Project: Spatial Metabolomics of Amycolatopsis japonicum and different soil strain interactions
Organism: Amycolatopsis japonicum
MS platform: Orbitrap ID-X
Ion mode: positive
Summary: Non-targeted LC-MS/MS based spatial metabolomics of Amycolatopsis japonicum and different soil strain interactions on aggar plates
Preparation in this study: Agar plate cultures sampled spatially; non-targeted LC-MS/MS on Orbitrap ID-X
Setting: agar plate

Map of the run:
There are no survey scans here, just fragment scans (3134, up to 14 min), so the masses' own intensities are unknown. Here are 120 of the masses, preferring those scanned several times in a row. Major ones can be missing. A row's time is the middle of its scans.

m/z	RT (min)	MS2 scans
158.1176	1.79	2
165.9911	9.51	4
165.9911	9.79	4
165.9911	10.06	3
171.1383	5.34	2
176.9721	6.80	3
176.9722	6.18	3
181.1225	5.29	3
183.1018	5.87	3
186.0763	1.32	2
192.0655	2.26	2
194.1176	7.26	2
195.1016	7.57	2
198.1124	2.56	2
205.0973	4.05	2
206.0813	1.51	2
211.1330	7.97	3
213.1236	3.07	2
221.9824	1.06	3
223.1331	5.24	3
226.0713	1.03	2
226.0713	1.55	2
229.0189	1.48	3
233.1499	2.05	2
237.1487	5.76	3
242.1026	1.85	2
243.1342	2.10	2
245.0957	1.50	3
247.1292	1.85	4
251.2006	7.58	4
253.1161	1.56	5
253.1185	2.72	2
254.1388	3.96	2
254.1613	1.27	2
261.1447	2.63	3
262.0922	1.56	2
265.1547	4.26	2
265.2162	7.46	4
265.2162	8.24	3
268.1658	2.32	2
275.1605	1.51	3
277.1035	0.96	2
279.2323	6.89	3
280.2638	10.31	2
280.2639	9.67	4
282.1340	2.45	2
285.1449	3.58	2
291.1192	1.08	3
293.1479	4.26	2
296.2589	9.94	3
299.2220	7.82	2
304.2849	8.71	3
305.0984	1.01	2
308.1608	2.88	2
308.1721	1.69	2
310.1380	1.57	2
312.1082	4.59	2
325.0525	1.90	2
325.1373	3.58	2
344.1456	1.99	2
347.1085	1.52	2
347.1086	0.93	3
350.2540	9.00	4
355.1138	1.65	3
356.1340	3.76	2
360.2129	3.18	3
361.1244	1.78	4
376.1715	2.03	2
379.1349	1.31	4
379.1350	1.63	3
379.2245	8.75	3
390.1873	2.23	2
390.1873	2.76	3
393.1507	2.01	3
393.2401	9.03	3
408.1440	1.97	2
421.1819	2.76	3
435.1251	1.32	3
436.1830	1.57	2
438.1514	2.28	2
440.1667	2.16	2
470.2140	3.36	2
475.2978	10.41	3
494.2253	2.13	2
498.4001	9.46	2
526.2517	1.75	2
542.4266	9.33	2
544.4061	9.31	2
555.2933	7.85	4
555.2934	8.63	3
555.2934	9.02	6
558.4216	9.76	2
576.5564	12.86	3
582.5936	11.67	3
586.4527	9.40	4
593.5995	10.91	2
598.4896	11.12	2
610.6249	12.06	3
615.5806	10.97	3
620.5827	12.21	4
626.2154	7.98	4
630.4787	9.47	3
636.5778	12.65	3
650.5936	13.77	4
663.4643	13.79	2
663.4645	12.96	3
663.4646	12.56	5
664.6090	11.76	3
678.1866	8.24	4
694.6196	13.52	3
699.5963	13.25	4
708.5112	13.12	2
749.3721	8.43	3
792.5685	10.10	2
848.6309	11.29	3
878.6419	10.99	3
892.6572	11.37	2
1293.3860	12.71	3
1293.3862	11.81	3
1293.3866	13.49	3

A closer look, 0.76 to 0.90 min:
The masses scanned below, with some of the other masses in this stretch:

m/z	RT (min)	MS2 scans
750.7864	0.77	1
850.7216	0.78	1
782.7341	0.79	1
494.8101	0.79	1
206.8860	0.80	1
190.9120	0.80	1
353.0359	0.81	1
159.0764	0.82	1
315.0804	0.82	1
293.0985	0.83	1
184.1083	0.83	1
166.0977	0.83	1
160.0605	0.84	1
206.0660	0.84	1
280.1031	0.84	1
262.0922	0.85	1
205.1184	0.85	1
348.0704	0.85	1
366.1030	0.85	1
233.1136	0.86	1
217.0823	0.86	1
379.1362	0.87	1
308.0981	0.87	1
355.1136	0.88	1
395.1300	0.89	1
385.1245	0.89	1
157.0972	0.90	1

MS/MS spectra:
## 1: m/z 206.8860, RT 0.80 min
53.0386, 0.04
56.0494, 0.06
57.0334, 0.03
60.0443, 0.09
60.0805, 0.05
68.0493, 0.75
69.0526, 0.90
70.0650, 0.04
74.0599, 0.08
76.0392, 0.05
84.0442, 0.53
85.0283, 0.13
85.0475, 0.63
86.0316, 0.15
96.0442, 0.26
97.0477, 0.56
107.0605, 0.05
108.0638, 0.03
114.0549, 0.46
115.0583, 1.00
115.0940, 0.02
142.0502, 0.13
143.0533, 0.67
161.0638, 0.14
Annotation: No annotation.

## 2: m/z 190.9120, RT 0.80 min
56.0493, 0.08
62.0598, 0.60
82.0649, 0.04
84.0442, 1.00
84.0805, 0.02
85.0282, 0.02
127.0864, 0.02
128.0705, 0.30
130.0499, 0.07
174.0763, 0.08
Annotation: Unassigned.

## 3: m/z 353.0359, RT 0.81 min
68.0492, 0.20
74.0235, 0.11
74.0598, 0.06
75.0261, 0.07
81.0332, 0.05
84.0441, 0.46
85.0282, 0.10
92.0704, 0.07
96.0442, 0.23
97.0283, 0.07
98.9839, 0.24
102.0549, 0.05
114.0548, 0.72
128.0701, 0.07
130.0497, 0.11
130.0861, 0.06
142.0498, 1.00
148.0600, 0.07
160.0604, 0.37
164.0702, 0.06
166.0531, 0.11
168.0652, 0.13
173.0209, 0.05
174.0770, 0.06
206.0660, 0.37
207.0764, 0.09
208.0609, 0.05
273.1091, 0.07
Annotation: Tentative composition C10H15KN2NaO8+. Another ion of the same compound would help confirm this. (p = 0.59).
Annotated peaks:
68.0492: C4H6N+
74.0235: C2H4NO2+
74.0598: C3H8NO+
81.0332: C5H5O+
84.0441: C4H6NO+
85.0282: C4H5O2+
92.0704: C3H10NO2+
96.0442: C5H6NO+
97.0283: C5H5O2+
102.0549: C4H8NO2+
114.0548: C5H8NO2+
128.0701: C6H10NO2+
130.0497: C5H8NO3+
130.0861: C6H12NO2+
142.0498: C6H8NO3+
148.0600: C5H10NO4+
160.0604: C6H10NO4+
164.0702: C9H10NO2+
168.0652: C8H10NO3+
174.0770: C7H12NO4+
206.0660: C8H11N2NaO3+•

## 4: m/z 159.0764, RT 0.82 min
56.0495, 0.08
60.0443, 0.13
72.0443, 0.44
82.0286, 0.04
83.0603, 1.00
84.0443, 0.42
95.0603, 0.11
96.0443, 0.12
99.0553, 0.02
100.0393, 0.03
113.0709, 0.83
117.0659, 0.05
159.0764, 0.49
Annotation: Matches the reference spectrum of 5-hydroxyectoine. Formula C6H10N2O3, ion [M+H]+, structure N1CC(O)C(C(=O)O)N=C1C.
Annotated peaks:
56.0495: C3H6N+
60.0443: C2H6NO+
72.0443: C3H6NO+
83.0603: C4H7N2+
84.0443: C4H6NO+
95.0603: C5H7N2+
96.0443: C5H6NO+
99.0553: C4H7N2O+
100.0393: C4H6NO2+
113.0709: C5H9N2O+
117.0659: C4H9N2O2+
159.0764: C6H11N2O3+ precursor

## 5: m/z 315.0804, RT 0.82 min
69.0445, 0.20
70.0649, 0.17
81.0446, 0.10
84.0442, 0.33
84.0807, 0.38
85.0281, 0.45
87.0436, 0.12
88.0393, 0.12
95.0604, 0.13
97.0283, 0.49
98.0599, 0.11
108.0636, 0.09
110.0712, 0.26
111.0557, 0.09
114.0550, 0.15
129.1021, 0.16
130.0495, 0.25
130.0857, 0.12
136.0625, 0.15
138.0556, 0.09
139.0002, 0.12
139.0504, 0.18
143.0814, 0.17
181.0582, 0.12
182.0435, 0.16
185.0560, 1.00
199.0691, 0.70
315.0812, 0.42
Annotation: Likely EDDS, O=C(O)CC(NCCNC(CC(=O)O)C(=O)O)C(=O)O (C10H16N2O8, [M+Na]+). (p = 0.71). Likely class: Carboxylic acids and derivatives. This scan alone may not settle the call.
Annotated peaks:
69.0445: C3H5N2+
70.0649: C4H8N+
81.0446: C4H5N2+
84.0442: C4H6NO+
84.0807: C5H10N+
85.0281: C4H5O2+
87.0436: C4H7O2+
88.0393: C3H6NO2+
95.0604: C5H7N2+
97.0283: C5H5O2+
98.0599: C5H8NO+
111.0557: C5H7N2O+
114.0550: C5H8NO2+
129.1021: C6H13N2O+
130.0495: C5H8NO3+
130.0857: C6H12NO2+
136.0625: C7H8N2O+•
138.0556: C7H8NO2+
139.0002: C4H4NaO4+
139.0504: C6H7N2O2+
143.0814: C6H11N2O2+
181.0582: C6H10N2NaO3+
185.0560: C7H9N2O4+
199.0691: C6H12N2NaO4+
315.0812: C10H16N2NaO8+ precursor
Chance of each structure for C10H16N2O8 [M+Na]+:
EDDS, O=C(O)CC(NCCNC(CC(=O)O)C(=O)O)C(=O)O: 71%
C=C(OO)C(NCCNC(CC(=O)O)C(=O)O)C(=O)O: 3%
not listed: 26%

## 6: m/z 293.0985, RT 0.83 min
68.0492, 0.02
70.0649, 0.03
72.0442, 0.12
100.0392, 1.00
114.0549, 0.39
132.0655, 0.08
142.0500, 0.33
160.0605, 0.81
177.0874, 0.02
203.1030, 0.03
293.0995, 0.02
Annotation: Appears at about the same time as scan 5, and the two masses fit one molecule, C10H16N2O8, as [M+Na]+ there and [M+H]+ here. EDDS, C10H16N2O8, [M+H]+, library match (level 2). SMILES O=C(O)CC(NCCNC(CC(=O)O)C(=O)O)C(=O)O.
Annotated peaks:
68.0492: C4H6N+
70.0649: C4H8N+
72.0442: C3H6NO+
100.0392: C4H6NO2+
114.0549: C5H8NO2+
132.0655: C5H10NO3+
142.0500: C6H8NO3+
160.0605: C6H10NO4+ from *CCNC(CC(=O)O)C(=O)O
177.0874: C6H13N2O4+ from *NCCNC(CC(=O)O)C(=O)O
203.1030: C8H15N2O4+
293.0995: C10H17N2O8+ precursor

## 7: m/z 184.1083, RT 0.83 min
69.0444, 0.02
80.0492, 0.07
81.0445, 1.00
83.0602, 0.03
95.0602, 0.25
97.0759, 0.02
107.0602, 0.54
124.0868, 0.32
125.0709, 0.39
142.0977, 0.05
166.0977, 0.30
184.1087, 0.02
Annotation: Ion C8H14N3O2+, likely [M+H]+ of C8H13N3O2; structure open. (p = 0.99).
Annotated peaks:
80.0492: C5H6N+
81.0445: C4H5N2+
95.0602: C5H7N2+
107.0602: C6H7N2+
124.0868: C6H10N3+
125.0709: C6H9N2O+
142.0977: C6H12N3O+
166.0977: C8H12N3O+
184.1087: C8H14N3O2+ precursor
Chance of each structure for C8H13N3O2 [M+H]+:
N-[(2S)-1-hydroxy-3-(1H-imidazol-5-yl)propan-2-yl]acetamide, CC(=O)NC(CO)Cc1c[nH]cn1 (in silico): 21%
not listed: 79%

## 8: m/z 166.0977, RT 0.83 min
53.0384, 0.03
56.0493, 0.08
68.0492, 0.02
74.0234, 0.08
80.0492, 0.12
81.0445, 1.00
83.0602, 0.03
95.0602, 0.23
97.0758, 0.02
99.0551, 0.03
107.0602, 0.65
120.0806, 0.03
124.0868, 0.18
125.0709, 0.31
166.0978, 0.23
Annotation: Appears at about the same time as scan 7, and the two masses fit one molecule, C8H13N3O2, as [M+H]+ there and [M+H-H2O]+ here. So this ion is probably C8H12N3O+.
Annotated peaks:
56.0493: C3H6N+
80.0492: C5H6N+
81.0445: C4H5N2+
95.0602: C5H7N2+
107.0602: C6H7N2+
124.0868: C6H10N3+
125.0709: C6H9N2O+
166.0978: C8H12N3O+ precursor

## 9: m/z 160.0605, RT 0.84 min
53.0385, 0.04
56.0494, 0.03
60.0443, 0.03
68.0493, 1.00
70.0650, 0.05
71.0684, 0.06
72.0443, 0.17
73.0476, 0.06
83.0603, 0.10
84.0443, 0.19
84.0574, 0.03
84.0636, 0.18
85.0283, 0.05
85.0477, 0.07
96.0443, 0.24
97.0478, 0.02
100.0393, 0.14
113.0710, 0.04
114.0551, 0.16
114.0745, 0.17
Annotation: Composition C6H10NO4+; not identified further. (p = 0.99).
Annotated peaks:
53.0385: C4H5+
68.0493: C4H6N+
70.0650: C4H8N+
72.0443: C3H6NO+
84.0443: C4H6NO+
85.0283: C4H5O2+
96.0443: C5H6NO+
100.0393: C4H6NO2+
114.0551: C5H8NO2+

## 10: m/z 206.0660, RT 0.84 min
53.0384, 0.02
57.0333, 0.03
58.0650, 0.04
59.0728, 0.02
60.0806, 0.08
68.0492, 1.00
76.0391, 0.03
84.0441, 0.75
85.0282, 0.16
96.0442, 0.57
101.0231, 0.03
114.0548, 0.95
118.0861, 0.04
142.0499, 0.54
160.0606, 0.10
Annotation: Composition C7H12NO6+; not identified further. (p = 1.00).
Annotated peaks:
60.0806: C3H10N+
68.0492: C4H6N+
84.0441: C4H6NO+
85.0282: C4H5O2+
96.0442: C5H6NO+
114.0548: C5H8NO2+
118.0861: C5H12NO2+
142.0499: C6H8NO3+
160.0606: C6H10NO4+

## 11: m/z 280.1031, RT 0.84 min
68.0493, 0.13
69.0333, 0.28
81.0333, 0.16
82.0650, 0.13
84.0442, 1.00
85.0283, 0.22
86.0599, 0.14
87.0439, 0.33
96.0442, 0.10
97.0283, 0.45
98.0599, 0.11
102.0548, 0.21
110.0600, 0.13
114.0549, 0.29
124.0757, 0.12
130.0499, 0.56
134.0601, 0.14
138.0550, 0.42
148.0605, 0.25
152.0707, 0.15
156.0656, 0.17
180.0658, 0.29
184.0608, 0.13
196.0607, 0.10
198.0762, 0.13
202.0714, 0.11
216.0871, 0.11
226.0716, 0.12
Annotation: Ion C10H18NO8+, likely [M+H]+ of C10H17NO8; structure open. (p = 0.97).
Annotated peaks:
68.0493: C4H6N+
69.0333: C4H5O+
81.0333: C5H5O+
82.0650: C5H8N+
84.0442: C4H6NO+
85.0283: C4H5O2+
86.0599: C4H8NO+
87.0439: C4H7O2+
96.0442: C5H6NO+
97.0283: C5H5O2+
98.0599: C5H8NO+
102.0548: C4H8NO2+
110.0600: C6H8NO+
114.0549: C5H8NO2+
124.0757: C7H10NO+
130.0499: C5H8NO3+
134.0601: C8H8NO+
138.0550: C7H8NO2+
148.0605: C5H10NO4+
152.0707: C8H10NO2+
156.0656: C7H10NO3+
180.0658: C9H10NO3+
184.0608: C8H10NO4+
196.0607: C9H10NO4+
198.0762: C9H12NO4+
202.0714: C8H12NO5+
216.0871: C9H14NO5+
226.0716: C10H12NO5+

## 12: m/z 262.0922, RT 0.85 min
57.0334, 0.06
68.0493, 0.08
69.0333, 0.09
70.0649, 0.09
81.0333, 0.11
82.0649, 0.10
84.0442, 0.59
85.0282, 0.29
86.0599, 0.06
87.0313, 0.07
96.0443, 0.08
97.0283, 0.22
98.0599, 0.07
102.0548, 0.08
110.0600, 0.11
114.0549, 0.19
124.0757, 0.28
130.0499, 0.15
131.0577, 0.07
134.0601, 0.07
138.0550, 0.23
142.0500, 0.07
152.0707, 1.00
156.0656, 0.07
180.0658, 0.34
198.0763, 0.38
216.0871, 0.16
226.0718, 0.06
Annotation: Appears at about the same time as scan 11, and together they fit one molecule, C10H17NO8, as [M+H]+ there and [M+H-H2O]+ here. That would make the ion C10H16NO7+.
Annotated peaks:
57.0334: C3H5O+
68.0493: C4H6N+
69.0333: C4H5O+
70.0649: C4H8N+
81.0333: C5H5O+
82.0649: C5H8N+
84.0442: C4H6NO+
85.0282: C4H5O2+
86.0599: C4H8NO+
96.0443: C5H6NO+
97.0283: C5H5O2+
98.0599: C5H8NO+
102.0548: C4H8NO2+
110.0600: C6H8NO+
114.0549: C5H8NO2+
124.0757: C7H10NO+
130.0499: C5H8NO3+
134.0601: C8H8NO+
138.0550: C7H8NO2+
142.0500: C6H8NO3+
152.0707: C8H10NO2+
156.0656: C7H10NO3+
180.0658: C9H10NO3+
198.0763: C9H12NO4+
216.0871: C9H14NO5+
226.0718: C10H12NO5+

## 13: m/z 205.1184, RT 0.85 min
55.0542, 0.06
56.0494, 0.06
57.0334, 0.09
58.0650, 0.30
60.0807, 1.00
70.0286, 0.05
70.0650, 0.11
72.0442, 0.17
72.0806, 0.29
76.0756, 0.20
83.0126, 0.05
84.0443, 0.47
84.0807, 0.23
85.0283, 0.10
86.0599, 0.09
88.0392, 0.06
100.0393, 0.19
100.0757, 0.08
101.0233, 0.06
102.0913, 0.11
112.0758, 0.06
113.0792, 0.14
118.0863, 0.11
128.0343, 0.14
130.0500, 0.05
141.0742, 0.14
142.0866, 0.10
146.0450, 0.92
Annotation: Composition C8H17N2O4+; not identified further. (p = 0.95).
Annotated peaks:
55.0542: C4H7+
56.0494: C3H6N+
57.0334: C3H5O+
58.0650: C3H8N+
60.0807: C3H10N+
70.0286: C3H4NO+
70.0650: C4H8N+
72.0442: C3H6NO+
72.0806: C4H10N+
76.0756: C3H10NO+
83.0126: C4H3O2+
84.0443: C4H6NO+
84.0807: C5H10N+
85.0283: C4H5O2+
86.0599: C4H8NO+
88.0392: C3H6NO2+
100.0393: C4H6NO2+
100.0757: C5H10NO+
101.0233: C4H5O3+
102.0913: C5H12NO+
112.0758: C6H10NO+
118.0863: C5H12NO2+
128.0343: C5H6NO3+
130.0500: C5H8NO3+
142.0866: C7H12NO2+
146.0450: C5H8NO4+

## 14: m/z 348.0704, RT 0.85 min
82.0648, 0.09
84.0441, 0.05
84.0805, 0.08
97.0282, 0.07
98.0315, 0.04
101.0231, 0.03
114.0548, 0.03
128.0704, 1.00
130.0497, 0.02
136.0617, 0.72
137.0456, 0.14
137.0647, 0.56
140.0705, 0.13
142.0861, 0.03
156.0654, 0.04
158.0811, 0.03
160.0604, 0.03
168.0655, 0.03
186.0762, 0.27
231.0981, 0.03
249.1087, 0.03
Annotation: Tentatively adenosine 5'-monophosphate, Nc1ncnc2c1ncn2C1OC(COP(=O)(O)O)C(O)C1O or a related isomer (C10H14N5O7P, [M+H]+). (p = 0.64).
Annotated peaks:
82.0648: C5H8N+
84.0441: C4H6NO+
84.0805: C5H10N+
97.0282: C5H5O2+
128.0704: C6H10NO2+
136.0617: C5H6N5+
137.0456: C5H5N4O+
186.0762: C8H12NO4+
Chance of each structure for C10H14N5O7P [M+H]+:
adenosine 5'-monophosphate, Nc1ncnc2c1ncn2C1OC(COP(=O)(O)O)C(O)C1O: 20%
3'-AMP, Nc1ncnc2c1ncn2C1OC(CO)C(OP(=O)(O)O)C1O: 7%
2'-Adenylic acid, Nc1ncnc2c1ncn2C1OC(CO)C(O)C1OP(=O)(O)O: 7%
Nc1ncnc2c1ncn2C1OC(C(O)P(=O)(O)O)C(O)C1O: 4%
Nc1ncnc2c1ncn2C1(O)OCC(OCP(=O)(O)O)C1O: 4%
not listed: 58%

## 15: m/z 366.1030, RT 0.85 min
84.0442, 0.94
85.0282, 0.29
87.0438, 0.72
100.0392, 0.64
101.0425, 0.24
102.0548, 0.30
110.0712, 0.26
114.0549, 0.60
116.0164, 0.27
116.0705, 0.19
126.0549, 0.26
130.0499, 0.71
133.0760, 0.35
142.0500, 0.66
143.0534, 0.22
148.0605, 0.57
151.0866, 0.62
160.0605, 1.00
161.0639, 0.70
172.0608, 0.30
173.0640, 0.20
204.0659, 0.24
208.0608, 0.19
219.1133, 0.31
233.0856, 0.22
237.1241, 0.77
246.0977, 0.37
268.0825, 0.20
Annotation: Ion C13H20NO11+, likely [M+H]+ of C13H19NO11; structure open. (p = 0.77). Likely class: Carboxylic acids and derivatives. This scan alone may not settle the call.
Annotated peaks:
84.0442: C4H6NO+
85.0282: C4H5O2+
87.0438: C4H7O2+
100.0392: C4H6NO2+
102.0548: C4H8NO2+
114.0549: C5H8NO2+
116.0705: C5H10NO2+
126.0549: C6H8NO2+
130.0499: C5H8NO3+
142.0500: C6H8NO3+
148.0605: C5H10NO4+
160.0605: C6H10NO4+
172.0608: C7H10NO4+
204.0659: C11H10NO3+
208.0608: C10H10NO4+
246.0977: C10H16NO6+

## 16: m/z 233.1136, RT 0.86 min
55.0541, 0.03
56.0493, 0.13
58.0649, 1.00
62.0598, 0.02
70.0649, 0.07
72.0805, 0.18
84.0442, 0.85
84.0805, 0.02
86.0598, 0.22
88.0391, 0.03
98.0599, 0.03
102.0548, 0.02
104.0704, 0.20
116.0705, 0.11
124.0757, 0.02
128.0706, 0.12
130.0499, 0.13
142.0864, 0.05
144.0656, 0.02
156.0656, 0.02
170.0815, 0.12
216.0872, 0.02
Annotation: Likely gamma-Glutamyl-2-aminobutyric acid, CCC(NC(=O)CCC(N)C(=O)O)C(=O)O (C9H16N2O5, [M+H]+). (p = 0.80).
Annotated peaks:
56.0493: C3H6N+
58.0649: C3H8N+
70.0649: C4H8N+
72.0805: C4H10N+
84.0442: C4H6NO+
86.0598: C4H8NO+
104.0704: C4H10NO2+
116.0705: C5H10NO2+
128.0706: C6H10NO2+
130.0499: C5H8NO3+
142.0864: C7H12NO2+
170.0815: C8H12NO3+
Chance of each structure for C9H16N2O5 [M+H]+:
gamma-Glutamyl-2-aminobutyric acid, CCC(NC(=O)CCC(N)C(=O)O)C(=O)O: 80%
not listed: 20%

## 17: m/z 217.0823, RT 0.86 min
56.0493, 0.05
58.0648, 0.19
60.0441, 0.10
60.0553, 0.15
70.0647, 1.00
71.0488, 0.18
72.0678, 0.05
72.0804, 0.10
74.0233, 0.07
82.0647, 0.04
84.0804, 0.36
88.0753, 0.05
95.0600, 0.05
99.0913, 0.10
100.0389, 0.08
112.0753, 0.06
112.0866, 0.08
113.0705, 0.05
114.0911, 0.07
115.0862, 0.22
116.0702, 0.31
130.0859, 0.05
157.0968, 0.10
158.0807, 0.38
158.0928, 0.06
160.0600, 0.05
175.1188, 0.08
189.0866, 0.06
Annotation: Tentative composition C8H13N2O5+. (p = 0.63).
Annotated peaks:
56.0493: C3H6N+
58.0648: C3H8N+
60.0441: C2H6NO+
70.0647: C4H8N+
71.0488: C4H7O+
72.0804: C4H10N+
74.0233: C2H4NO2+
82.0647: C5H8N+
84.0804: C5H10N+
88.0753: C4H10NO+
95.0600: C5H7N2+
99.0913: C5H11N2+
100.0389: C4H6NO2+
112.0753: C6H10NO+
113.0705: C5H9N2O+
114.0911: C6H12NO+
115.0862: C5H11N2O+
116.0702: C5H10NO2+
130.0859: C6H12NO2+
158.0807: C7H12NO3+
160.0600: C6H10NO4+
189.0866: C7H13N2O4+

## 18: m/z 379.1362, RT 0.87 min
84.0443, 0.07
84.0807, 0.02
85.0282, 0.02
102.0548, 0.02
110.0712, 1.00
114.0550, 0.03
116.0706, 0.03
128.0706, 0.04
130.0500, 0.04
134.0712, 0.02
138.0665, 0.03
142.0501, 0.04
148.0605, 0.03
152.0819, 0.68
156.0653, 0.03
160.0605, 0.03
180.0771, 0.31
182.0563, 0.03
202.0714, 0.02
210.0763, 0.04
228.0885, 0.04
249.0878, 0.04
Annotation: Formula candidates: C15H19N6O6+ 0.67. Top candidate: [M+H]+ of C15H18N6O6. If C15H19N6O6+: fragments: 228.0885 C11H10N5O+, 180.0771 C8H10N3O2+, 152.0819 C7H10N3O+, 130.0500 C5H8NO3+, 128.0706 C6H10NO2+, 110.0712 C5H8N3+, 84.0443 C4H6NO+.

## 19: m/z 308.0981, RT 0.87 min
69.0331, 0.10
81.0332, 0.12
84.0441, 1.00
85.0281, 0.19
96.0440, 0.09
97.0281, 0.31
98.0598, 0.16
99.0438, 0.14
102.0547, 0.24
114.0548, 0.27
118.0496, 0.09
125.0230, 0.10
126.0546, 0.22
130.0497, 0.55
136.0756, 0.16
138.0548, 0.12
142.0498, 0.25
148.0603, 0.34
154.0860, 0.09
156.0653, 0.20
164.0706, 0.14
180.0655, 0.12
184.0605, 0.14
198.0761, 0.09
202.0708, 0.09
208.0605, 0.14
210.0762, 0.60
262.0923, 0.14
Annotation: Composition C11H18NO9+; not identified further. (p = 0.99).
Annotated peaks:
69.0331: C4H5O+
81.0332: C5H5O+
84.0441: C4H6NO+
85.0281: C4H5O2+
96.0440: C5H6NO+
97.0281: C5H5O2+
98.0598: C5H8NO+
99.0438: C5H7O2+
102.0547: C4H8NO2+
114.0548: C5H8NO2+
118.0496: C4H8NO3+
125.0230: C6H5O3+
126.0546: C6H8NO2+
130.0497: C5H8NO3+
136.0756: C8H10NO+
138.0548: C7H8NO2+
142.0498: C6H8NO3+
148.0603: C5H10NO4+
154.0860: C8H12NO2+
156.0653: C7H10NO3+
164.0706: C9H10NO2+
180.0655: C9H10NO3+
184.0605: C8H10NO4+
198.0761: C9H12NO4+
202.0708: C8H12NO5+
208.0605: C10H10NO4+
210.0762: C10H12NO4+
262.0923: C10H16NO7+

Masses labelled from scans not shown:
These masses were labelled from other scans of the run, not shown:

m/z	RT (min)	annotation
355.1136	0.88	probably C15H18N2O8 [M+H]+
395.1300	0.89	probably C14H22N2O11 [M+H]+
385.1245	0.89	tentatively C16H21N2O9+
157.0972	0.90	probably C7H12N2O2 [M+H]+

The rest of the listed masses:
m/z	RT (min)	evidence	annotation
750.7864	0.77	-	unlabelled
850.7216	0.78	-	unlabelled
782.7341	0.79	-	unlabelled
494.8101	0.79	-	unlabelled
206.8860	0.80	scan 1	unlabelled
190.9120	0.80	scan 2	unlabelled
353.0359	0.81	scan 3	tentatively C10H15KN2NaO8+
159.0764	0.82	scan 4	putatively 5-hydroxyectoine, C6H10N2O3 [M+H]+
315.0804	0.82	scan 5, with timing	probably [M+Na]+ of the molecule that gives 293.0985 (putatively EDDS)
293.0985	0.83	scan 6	putatively EDDS, C10H16N2O8 [M+H]+
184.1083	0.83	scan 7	probably C8H13N3O2 [M+H]+
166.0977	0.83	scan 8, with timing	probably [M+H-H2O]+ of the molecule that gives 184.1083 (C8H13N3O2)
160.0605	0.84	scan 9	C6H10NO4+
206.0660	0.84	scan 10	C7H12NO6+
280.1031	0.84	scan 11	probably C10H17NO8 [M+H]+
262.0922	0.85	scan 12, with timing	probably [M+H-H2O]+ of the molecule that gives 280.1031 (C10H17NO8)
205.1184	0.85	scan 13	C8H17N2O4+
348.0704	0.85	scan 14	tentatively adenosine 5'-monophosphate or an isomer, C10H14N5O7P [M+H]+
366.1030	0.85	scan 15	probably C13H19NO11 [M+H]+
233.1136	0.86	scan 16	likely gamma-Glutamyl-2-aminobutyric acid, C9H16N2O5 [M+H]+
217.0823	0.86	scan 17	tentatively C8H13N2O5+
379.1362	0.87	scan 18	unlabelled
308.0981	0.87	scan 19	C11H18NO9+

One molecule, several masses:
- At 0.83 min, 2 masses probably come from one molecule, putatively EDDS (C10H16N2O8): 293.0985 [M+H]+ and 315.0804 [M+Na]+.
- At 0.83 min, 2 masses probably come from one molecule, C8H13N3O2: 184.1083 [M+H]+ and 166.0977 [M+H-H2O]+.
- At 0.84 min, 2 masses probably come from one molecule, C10H17NO8: 280.1031 [M+H]+ and 262.0922 [M+H-H2O]+.